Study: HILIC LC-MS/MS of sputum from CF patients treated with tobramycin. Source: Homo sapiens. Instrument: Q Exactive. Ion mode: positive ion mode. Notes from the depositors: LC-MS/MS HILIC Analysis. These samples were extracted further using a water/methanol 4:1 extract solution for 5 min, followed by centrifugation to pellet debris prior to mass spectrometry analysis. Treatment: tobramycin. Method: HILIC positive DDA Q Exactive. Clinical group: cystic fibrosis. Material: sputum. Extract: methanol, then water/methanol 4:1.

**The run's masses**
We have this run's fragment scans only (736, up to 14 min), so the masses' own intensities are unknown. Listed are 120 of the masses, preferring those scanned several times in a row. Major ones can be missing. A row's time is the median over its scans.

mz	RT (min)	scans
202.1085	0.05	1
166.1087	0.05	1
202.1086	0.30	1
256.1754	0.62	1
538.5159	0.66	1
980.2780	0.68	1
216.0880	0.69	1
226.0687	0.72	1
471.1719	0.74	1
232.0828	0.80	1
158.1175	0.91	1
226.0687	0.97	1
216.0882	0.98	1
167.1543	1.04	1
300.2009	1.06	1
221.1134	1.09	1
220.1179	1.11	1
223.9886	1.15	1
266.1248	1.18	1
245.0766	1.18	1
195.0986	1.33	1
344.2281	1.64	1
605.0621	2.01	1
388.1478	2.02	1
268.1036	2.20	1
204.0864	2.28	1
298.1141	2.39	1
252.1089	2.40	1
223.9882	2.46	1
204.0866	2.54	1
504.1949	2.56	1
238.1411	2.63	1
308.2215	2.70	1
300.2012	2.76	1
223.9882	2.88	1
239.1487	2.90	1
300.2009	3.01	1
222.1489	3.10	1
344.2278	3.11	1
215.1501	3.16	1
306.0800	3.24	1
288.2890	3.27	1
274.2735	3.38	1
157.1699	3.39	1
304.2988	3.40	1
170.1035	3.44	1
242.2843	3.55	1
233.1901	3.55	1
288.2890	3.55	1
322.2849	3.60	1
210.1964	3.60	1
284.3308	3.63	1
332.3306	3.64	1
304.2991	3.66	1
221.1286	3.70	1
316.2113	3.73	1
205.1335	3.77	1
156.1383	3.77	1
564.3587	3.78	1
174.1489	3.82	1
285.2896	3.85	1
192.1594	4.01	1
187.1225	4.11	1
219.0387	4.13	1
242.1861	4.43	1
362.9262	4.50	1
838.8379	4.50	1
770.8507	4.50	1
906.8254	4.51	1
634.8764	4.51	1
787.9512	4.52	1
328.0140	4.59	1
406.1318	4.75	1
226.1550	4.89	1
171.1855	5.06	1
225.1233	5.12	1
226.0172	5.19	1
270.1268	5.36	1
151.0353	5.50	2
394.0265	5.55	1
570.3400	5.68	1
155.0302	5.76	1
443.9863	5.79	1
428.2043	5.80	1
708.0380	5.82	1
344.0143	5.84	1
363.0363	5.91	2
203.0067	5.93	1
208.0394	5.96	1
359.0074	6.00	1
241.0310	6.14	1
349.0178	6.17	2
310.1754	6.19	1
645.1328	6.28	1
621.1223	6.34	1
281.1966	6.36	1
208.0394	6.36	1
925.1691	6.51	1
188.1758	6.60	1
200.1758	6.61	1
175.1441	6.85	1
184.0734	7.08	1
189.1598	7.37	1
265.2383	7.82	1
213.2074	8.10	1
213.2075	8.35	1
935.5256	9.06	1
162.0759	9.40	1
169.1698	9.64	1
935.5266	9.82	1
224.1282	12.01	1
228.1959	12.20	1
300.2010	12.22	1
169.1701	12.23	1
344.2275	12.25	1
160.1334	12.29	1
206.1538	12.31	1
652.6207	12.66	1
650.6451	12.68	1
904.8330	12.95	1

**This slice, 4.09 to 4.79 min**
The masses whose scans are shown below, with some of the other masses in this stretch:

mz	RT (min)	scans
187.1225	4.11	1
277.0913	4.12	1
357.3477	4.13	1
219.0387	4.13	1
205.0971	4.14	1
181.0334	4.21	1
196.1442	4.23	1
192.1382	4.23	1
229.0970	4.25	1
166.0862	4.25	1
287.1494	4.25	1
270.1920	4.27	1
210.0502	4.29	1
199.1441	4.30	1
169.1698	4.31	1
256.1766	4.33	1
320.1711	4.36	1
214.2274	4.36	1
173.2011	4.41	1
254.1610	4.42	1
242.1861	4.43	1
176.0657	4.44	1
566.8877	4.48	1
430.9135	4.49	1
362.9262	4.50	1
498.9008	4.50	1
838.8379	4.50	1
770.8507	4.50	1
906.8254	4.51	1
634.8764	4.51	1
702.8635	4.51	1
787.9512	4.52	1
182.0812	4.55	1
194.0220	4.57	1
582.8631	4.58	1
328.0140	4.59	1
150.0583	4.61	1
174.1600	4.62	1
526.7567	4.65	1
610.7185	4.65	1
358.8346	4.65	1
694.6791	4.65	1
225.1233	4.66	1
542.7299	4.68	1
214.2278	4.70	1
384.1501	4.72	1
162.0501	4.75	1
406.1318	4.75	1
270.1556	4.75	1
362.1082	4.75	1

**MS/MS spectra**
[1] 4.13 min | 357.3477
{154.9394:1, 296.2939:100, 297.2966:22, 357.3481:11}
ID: Composition C21H45N2O2+; not identified further. Confidence 0.98.
Fragment ions:
- 357.3481 C21H45N2O2+ precursor
- 296.2939 C19H38NO+ (C2H7NO lost)
Chance of each structure for C21H44N2O2 [M+H]+:
- 3-(hexadecanoylamino)-N,N-dimethylpropan-1-amine oxide, CCCCCCCCCCCCCCCC(=O)NCCC[N+](C)(C)[O-]: 11%
- N-[3-(2-hydroxyethylamino)propyl]hexadecanamide, CCCCCCCCCCCCCCCC(=O)NCCCNCCO: 10%
- N-[2-(2-hydroxyethylamino)ethyl]heptadecanamide, CCCCCCCCCCCCCCCCC(=O)NCCNCCO: 8%
- other: 71%

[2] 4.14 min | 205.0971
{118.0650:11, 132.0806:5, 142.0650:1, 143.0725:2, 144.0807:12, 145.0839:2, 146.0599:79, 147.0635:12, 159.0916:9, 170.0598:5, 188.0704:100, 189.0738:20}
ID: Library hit: Tryptophan; C11H12N2O2; [M+H]+; NC(Cc1c[nH]c2ccccc12)C(=O)O. Could also be O=C(O)CNCc1c[nH]c2ccccc12.
Fragment ions:
- 188.0704 C11H10NO2+ (NH3 lost)
- 170.0598 C11H8NO+ (H2O + NH3 lost)
- 159.0916 C10H11N2+ (CH2O2 lost)
- 146.0599 C9H8NO+ (C2H5NO lost)
- 144.0807 C10H10N+ (CH3NO2 lost)
- 142.0650 C10H8N+ (CH5NO2 lost)
- 132.0806 C9H10N+ (C2H3NO2 lost)
- 118.0650 C8H8N+ (C3H5NO2 lost)

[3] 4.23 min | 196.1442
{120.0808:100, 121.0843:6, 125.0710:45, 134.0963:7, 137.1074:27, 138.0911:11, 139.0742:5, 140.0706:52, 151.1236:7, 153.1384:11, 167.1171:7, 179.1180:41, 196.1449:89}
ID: Tentative composition C10H18N3O+. Confidence 0.77.
Fragment ions:
- 196.1449 C10H18N3O+ precursor
- 179.1180 C10H15N2O+ (NH3 lost)
- 167.1171 C9H15N2O+ (CH3N lost)
- 153.1384 C9H17N2+ (HNCO lost)
- 151.1236 C9H15N2+ (CH3NO lost)
- 138.0911 C8H12NO+ (C2H6N2 lost)
- 137.1074 C8H13N2+ (C2H5NO lost)
- 134.0963 C9H12N+ (CH6N2O lost)
- 125.0710 C6H9N2O+ (C4H9N lost)
- 120.0808 C8H10N+ (C2H8N2O lost)

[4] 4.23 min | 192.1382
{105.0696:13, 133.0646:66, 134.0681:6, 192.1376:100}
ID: Composition C12H18NO+; not identified further. Confidence 1.00.
Fragment ions:
- 192.1376 C12H18NO+ precursor
- 133.0646 C9H9O+ (C3H9N lost)
- 105.0696 C8H9+ (C4H9NO lost)
Chance of each structure for C12H18NO [M]+:
- trimethyl-[2-(4-methylphenyl)-2-oxoethyl]azanium, Cc1ccc(C(=O)C[N+](C)(C)C)cc1: 22%
- other: 78%

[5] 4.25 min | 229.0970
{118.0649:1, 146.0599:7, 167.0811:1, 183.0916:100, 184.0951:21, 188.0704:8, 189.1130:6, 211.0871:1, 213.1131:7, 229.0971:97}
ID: Tentative composition C13H13N2O2+. Confidence 0.76.
Fragment ions:
- 229.0971 C13H13N2O2+ precursor
- 188.0704 C11H10NO2+ (C2H3N lost)
- 183.0916 C12H11N2+ (CH2O2 lost)
- 146.0599 C9H8NO+ (C4H5NO lost)

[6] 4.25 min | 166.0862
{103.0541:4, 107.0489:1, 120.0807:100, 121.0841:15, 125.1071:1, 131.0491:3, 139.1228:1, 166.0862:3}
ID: C9H11NO2, seen as [M+H]+; assigned to Phenylalanine, NC(Cc1ccccc1)C(=O)O. Confidence 0.92.
Fragment ions:
- 166.0862 C9H12NO2+ precursor
- 120.0807 C8H10N+ phenylalanine immonium
- 103.0541 C8H7+ (CH5NO2 lost)
Chance of each structure for C9H11NO2 [M+H]+:
- Phenylalanine, NC(Cc1ccccc1)C(=O)O: 92%
- other: 8%

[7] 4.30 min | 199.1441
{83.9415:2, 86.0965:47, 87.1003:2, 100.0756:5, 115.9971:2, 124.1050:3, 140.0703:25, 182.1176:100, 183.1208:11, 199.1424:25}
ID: Composition C10H19N2O2+; not identified further. Confidence 0.99.
Fragment ions:
- 199.1424 C10H19N2O2+ precursor
- 182.1176 C10H16NO2+ (NH3 lost)
- 140.0703 C7H10NO2+ (C3H9N lost)
- 100.0756 C5H10NO+ (C5H9NO lost)
- 86.0965 C5H12N+ (C5H7NO2 lost)

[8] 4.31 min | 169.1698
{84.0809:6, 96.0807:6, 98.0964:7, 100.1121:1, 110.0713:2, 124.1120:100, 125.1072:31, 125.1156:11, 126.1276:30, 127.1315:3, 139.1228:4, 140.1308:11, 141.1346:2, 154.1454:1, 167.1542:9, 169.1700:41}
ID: Ion C10H21N2+, likely [M+H]+ of C10H20N2; structure open. Confidence 0.90.
Fragment ions:
- 169.1700 C10H21N2+ precursor
- 139.1228 C8H15N2+ (C2H6 lost)
- 126.1276 C8H16N+ (C2H5N lost)
- 125.1072 C7H13N2+ (C3H8 lost)
- 124.1120 C8H14N+ (C2H7N lost)
- 98.0964 C6H12N+ (C4H9N lost)
- 96.0807 C6H10N+ (C4H11N lost)
- 84.0809 C5H10N+ (C5H11N lost)

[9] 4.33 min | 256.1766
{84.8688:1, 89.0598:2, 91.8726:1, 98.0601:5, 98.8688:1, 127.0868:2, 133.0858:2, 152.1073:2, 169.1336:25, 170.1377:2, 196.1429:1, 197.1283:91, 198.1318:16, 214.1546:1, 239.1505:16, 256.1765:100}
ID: Ion C11H22N5O2+, likely [M+H]+ of C11H21N5O2; structure open. Confidence 0.96. Likely class: Carboxylic acids and derivatives.
Fragment ions:
- 256.1765 C11H22N5O2+ precursor
- 239.1505 C11H19N4O2+ (NH3 lost)
- 197.1283 C10H17N2O2+ (CH5N3 lost)
- 169.1336 C9H17N2O+ (C2H5N3O lost)
- 98.0601 C5H8NO+ (C6H14N4O lost)
Chance of each structure for C11H21N5O2 [M+H]+:
- CC(C)C1NC(=O)C(CCCNC(=N)N)NC1=O (in silico): 18%
- other: 82%

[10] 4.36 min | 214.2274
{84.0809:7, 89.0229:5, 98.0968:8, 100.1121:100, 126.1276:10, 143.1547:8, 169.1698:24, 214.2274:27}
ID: Ion C12H28N3+, likely [M+H]+ of C12H27N3; structure open. Confidence 0.98.
Fragment ions:
- 214.2274 C12H28N3+ precursor
- 169.1698 C10H21N2+ (C2H7N lost)
- 143.1547 C8H19N2+ (C4H9N lost)
- 126.1276 C8H16N+ (C4H12N2 lost)
- 100.1121 C6H14N+ (C6H14N2 lost)
- 98.0968 C6H12N+ (C6H16N2 lost)
- 84.0809 C5H10N+ (C7H18N2 lost)

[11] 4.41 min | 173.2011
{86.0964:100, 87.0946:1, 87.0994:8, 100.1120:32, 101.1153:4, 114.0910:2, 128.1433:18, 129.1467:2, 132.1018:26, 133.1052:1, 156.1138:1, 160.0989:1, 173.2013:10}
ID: Ion C10H25N2+, likely [M+H]+ of C10H24N2; structure open. Confidence 0.96.
Fragment ions:
- 173.2013 C10H25N2+ precursor
- 128.1433 C8H18N+ (C2H7N lost)
- 100.1120 C6H14N+ (C4H11N lost)
- 86.0964 C5H12N+ (C5H13N lost)

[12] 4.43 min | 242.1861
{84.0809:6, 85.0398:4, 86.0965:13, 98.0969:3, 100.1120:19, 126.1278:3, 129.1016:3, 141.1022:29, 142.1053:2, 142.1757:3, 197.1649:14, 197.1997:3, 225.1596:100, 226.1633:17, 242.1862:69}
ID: Ion C12H24N3O2+, likely [M+H]+ of C12H23N3O2; structure open. Confidence 0.72.
Fragment ions:
- 242.1862 C12H24N3O2+ precursor
- 225.1596 C12H21N2O2+ (NH3 lost)
- 197.1649 C11H21N2O+ (CH3NO lost)
- 141.1022 C7H13N2O+ (C5H11NO lost)
- 100.1120 C6H14N+ (C6H10N2O2 lost)
- 86.0965 C5H12N+ (C7H12N2O2 lost)
- 85.0398 C3H5N2O+ (C9H19NO lost)
- 84.0809 C5H10N+ (C7H14N2O2 lost)
Chance of each structure for C12H23N3O2 [M+H]+:
- 3-(4-aminobutyl)-6-(2-methylpropyl)piperazine-2,5-dione, CC(C)CC1NC(=O)C(CCCCN)NC1=O: 40%
- 3-(4-aminobutyl)-6-[(2S)-butan-2-yl]piperazine-2,5-dione, CCC(C)C1NC(=O)C(CCCCN)NC1=O (in silico): 10%
- other: 50%

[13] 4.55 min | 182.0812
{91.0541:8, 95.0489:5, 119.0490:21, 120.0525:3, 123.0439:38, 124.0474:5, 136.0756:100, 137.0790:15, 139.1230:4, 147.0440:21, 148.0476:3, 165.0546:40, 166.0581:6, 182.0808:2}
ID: Putatively Tyrosine (C9H11NO3, [M+H]+): NC(Cc1ccc(O)cc1)C(=O)O.
Fragment ions:
- 182.0808 C9H12NO3+ precursor
- 165.0546 C9H9O3+ (NH3 lost)
- 147.0440 C9H7O2+ (H2O + NH3 lost)
- 136.0756 C8H10NO+ (CH2O2 lost)
- 123.0439 C7H7O2+ (C2H5NO lost)
- 119.0490 C8H7O+ (CH5NO2 lost)
- 95.0489 C6H7O+ (C3H5NO2 lost)
- 91.0541 C7H7+ (C2H5NO3 lost)

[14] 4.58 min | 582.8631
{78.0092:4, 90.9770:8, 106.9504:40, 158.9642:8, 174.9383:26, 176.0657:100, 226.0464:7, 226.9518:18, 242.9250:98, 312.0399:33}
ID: Reads as inorganic or metal-containing ion. Confidence 0.80.

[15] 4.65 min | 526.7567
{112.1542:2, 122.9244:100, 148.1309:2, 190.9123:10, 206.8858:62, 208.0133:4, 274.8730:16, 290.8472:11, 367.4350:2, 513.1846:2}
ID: Reads as inorganic or metal-containing ion. Confidence 0.80.

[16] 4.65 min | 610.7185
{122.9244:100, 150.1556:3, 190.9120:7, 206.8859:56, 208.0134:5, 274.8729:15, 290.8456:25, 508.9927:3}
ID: Reads as inorganic or metal-containing ion. Confidence 0.80.

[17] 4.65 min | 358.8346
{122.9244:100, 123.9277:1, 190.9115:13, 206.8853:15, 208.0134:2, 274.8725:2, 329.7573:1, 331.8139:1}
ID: Reads as inorganic or metal-containing ion. Confidence 0.80.

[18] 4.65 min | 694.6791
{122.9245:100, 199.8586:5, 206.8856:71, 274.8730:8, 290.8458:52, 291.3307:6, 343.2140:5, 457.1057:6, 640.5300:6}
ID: Reads as inorganic or metal-containing ion. Confidence 0.80.

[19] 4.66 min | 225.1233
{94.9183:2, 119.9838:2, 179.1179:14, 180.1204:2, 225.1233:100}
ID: Ion C11H17N2O3+, likely [M+H]+ of C11H16N2O3; structure open. Confidence 0.77.
Fragment ions:
- 225.1233 C11H17N2O3+ precursor
- 179.1179 C10H15N2O+ (CH2O2 lost)

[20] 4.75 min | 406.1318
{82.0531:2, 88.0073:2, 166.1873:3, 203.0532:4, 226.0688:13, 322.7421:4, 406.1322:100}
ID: Ion C14H25NNaO11+, likely [M+Na]+ of C14H25NO11; structure open. Confidence 0.77.
Fragment ions:
- 406.1322 C14H25NNaO11+ precursor
- 226.0688 C8H13NNaO5+ (C6H12O6 lost)
- 203.0532 C6H12NaO6+
Chance of each structure for C14H25NO11 [M+Na]+:
- GlcNAcbeta1-3Galbeta, CC(=O)NC1C(OC2C(O)C(O)OC(CO)C2O)OC(CO)C(O)C1O: 17%
- beta-GalpNAc-(1->2)-Galp, CC(=O)NC1C(OC2C(O)OC(CO)C(O)C2O)OC(CO)C(O)C1O: 15%
- beta-GalNAc-(1->4)-Gal, CC(=O)NC1C(OC2C(CO)OC(O)C(O)C2O)OC(CO)C(O)C1O: 8%
- CC(=O)NC1C(OCC(=O)C(O)C(O)C(O)CO)OC(CO)C(O)C1O: 5%
- beta-GlcpNAc-(1->6)-Galp, CC(=O)NC1C(OCC2OC(O)C(O)C(O)C2O)OC(CO)C(O)C1O: 4%
- other: 51%

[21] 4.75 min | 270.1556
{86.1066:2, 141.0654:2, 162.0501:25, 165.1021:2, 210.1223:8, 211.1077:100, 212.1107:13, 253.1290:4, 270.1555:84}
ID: Tentative composition C11H20N5O3+. Confidence 0.63.
Fragment ions:
- 270.1555 C11H20N5O3+ precursor
- 211.1077 C10H15N2O3+ (CH5N3 lost)
Chance of each structure for C11H19N5O3 [M+H]+:
- N=C(N)NCCCC1NC(=O)C2CC(O)CN2C1=O (in silico): 6%
- CC(=O)CC1NC(=O)C(CCCN=C(N)N)NC1=O: 5%
- other: 89%

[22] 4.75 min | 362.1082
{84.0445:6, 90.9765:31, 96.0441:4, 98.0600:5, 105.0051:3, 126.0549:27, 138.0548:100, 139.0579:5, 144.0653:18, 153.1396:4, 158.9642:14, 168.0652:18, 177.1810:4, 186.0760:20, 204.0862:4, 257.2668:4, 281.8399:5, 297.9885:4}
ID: Tentatively CC(=O)NC1C(O)OC(CO)C(O)C1OC1OC(C(=O)O)=CC(O)C1O (C14H21NO11, [M+H-H2O]+). Confidence 0.60.
Fragment ions:
- 186.0760 C8H12NO4+ (C6H8O6 lost)
- 168.0652 C8H10NO3+ (C6H10O7 lost)
- 144.0653 C6H10NO3+
- 138.0548 C7H8NO2+
- 126.0549 C6H8NO2+
- 98.0600 C5H8NO+
- 84.0445 C4H6NO+
Chance of each structure for C14H21NO11 [M+H-H2O]+:
- CC(=O)NC1C(O)OC(CO)C(O)C1OC1OC(C(=O)O)=CC(O)C1O: 60%
- CC(=O)NC1C(O)OC(CO)C(OC2OC(C(=O)O)=CC(O)C2O)C1O: 9%
- CC(=O)NC(C=O)C(OC1OC(C(=O)O)=CC(O)C1O)C(O)C(O)CO: 7%
- CC(=O)NC1C(OCC(O)C2OC(=O)C(O)=C2O)OC(CO)C(O)C1O: 6%
- other: 18%

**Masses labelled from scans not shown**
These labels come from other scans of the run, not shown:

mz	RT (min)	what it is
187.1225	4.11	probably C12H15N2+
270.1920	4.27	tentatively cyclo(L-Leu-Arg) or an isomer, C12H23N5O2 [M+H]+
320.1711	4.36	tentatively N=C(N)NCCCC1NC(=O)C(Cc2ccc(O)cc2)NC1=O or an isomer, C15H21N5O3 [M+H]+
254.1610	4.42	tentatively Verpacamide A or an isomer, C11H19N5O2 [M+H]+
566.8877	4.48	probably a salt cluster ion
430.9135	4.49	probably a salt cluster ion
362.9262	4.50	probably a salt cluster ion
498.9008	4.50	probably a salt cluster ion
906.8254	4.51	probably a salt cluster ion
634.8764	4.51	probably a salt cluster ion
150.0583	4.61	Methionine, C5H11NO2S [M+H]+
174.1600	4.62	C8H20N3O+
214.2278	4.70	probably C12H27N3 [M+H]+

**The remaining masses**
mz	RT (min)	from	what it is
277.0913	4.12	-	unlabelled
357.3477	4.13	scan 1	C21H45N2O2+
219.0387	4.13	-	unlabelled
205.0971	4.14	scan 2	putatively Tryptophan or an isomer, C11H12N2O2 [M+H]+
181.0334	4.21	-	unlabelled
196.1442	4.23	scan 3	tentatively C10H18N3O+
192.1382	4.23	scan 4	C12H18NO+
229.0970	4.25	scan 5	tentatively C13H13N2O2+
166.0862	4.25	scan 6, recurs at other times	Phenylalanine, C9H11NO2 [M+H]+ (perhaps background, or a peak's tail)
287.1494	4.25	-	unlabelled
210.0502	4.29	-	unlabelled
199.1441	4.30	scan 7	C10H19N2O2+
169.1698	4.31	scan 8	probably C10H20N2 [M+H]+
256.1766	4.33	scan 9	probably C11H21N5O2 [M+H]+
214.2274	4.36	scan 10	probably C12H27N3 [M+H]+
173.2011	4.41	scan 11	probably C10H24N2 [M+H]+
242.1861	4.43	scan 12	probably C12H23N3O2 [M+H]+
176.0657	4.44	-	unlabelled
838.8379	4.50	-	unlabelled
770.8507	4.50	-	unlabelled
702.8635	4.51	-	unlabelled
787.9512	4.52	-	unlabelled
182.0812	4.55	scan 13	putatively Tyrosine, C9H11NO3 [M+H]+
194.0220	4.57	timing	probably [M+2Na-H]+ of the molecule that gives 150.0583 (Methionine)
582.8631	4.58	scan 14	probably an inorganic or metal-containing ion
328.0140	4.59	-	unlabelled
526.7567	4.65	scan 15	probably an inorganic or metal-containing ion
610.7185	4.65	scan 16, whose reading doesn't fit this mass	unlabelled
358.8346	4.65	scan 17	probably an inorganic or metal-containing ion
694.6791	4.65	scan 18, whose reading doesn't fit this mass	unlabelled
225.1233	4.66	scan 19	probably C11H16N2O3 [M+H]+
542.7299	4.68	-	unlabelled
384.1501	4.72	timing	probably [M+H]+ of the molecule that gives 406.1318 (C14H25NO11)
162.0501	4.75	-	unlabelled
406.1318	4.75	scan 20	probably C14H25NO11 [M+Na]+
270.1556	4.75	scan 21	tentatively C11H20N5O3+
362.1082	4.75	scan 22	tentatively CC(=O)NC1C(O)OC(CO)C(O)C1OC1OC(C(=O)O)=CC(O)C1O, C14H21NO11 [M+H-H2O]+

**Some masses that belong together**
- At 4.61 min, 2 masses probably come from one molecule, Methionine (C5H11NO2S): 150.0583 [M+H]+ and 194.0220 [M+2Na-H]+.
- At 4.75 min, 2 masses probably come from one molecule, C14H25NO11: 406.1318 [M+Na]+ and 384.1501 [M+H]+.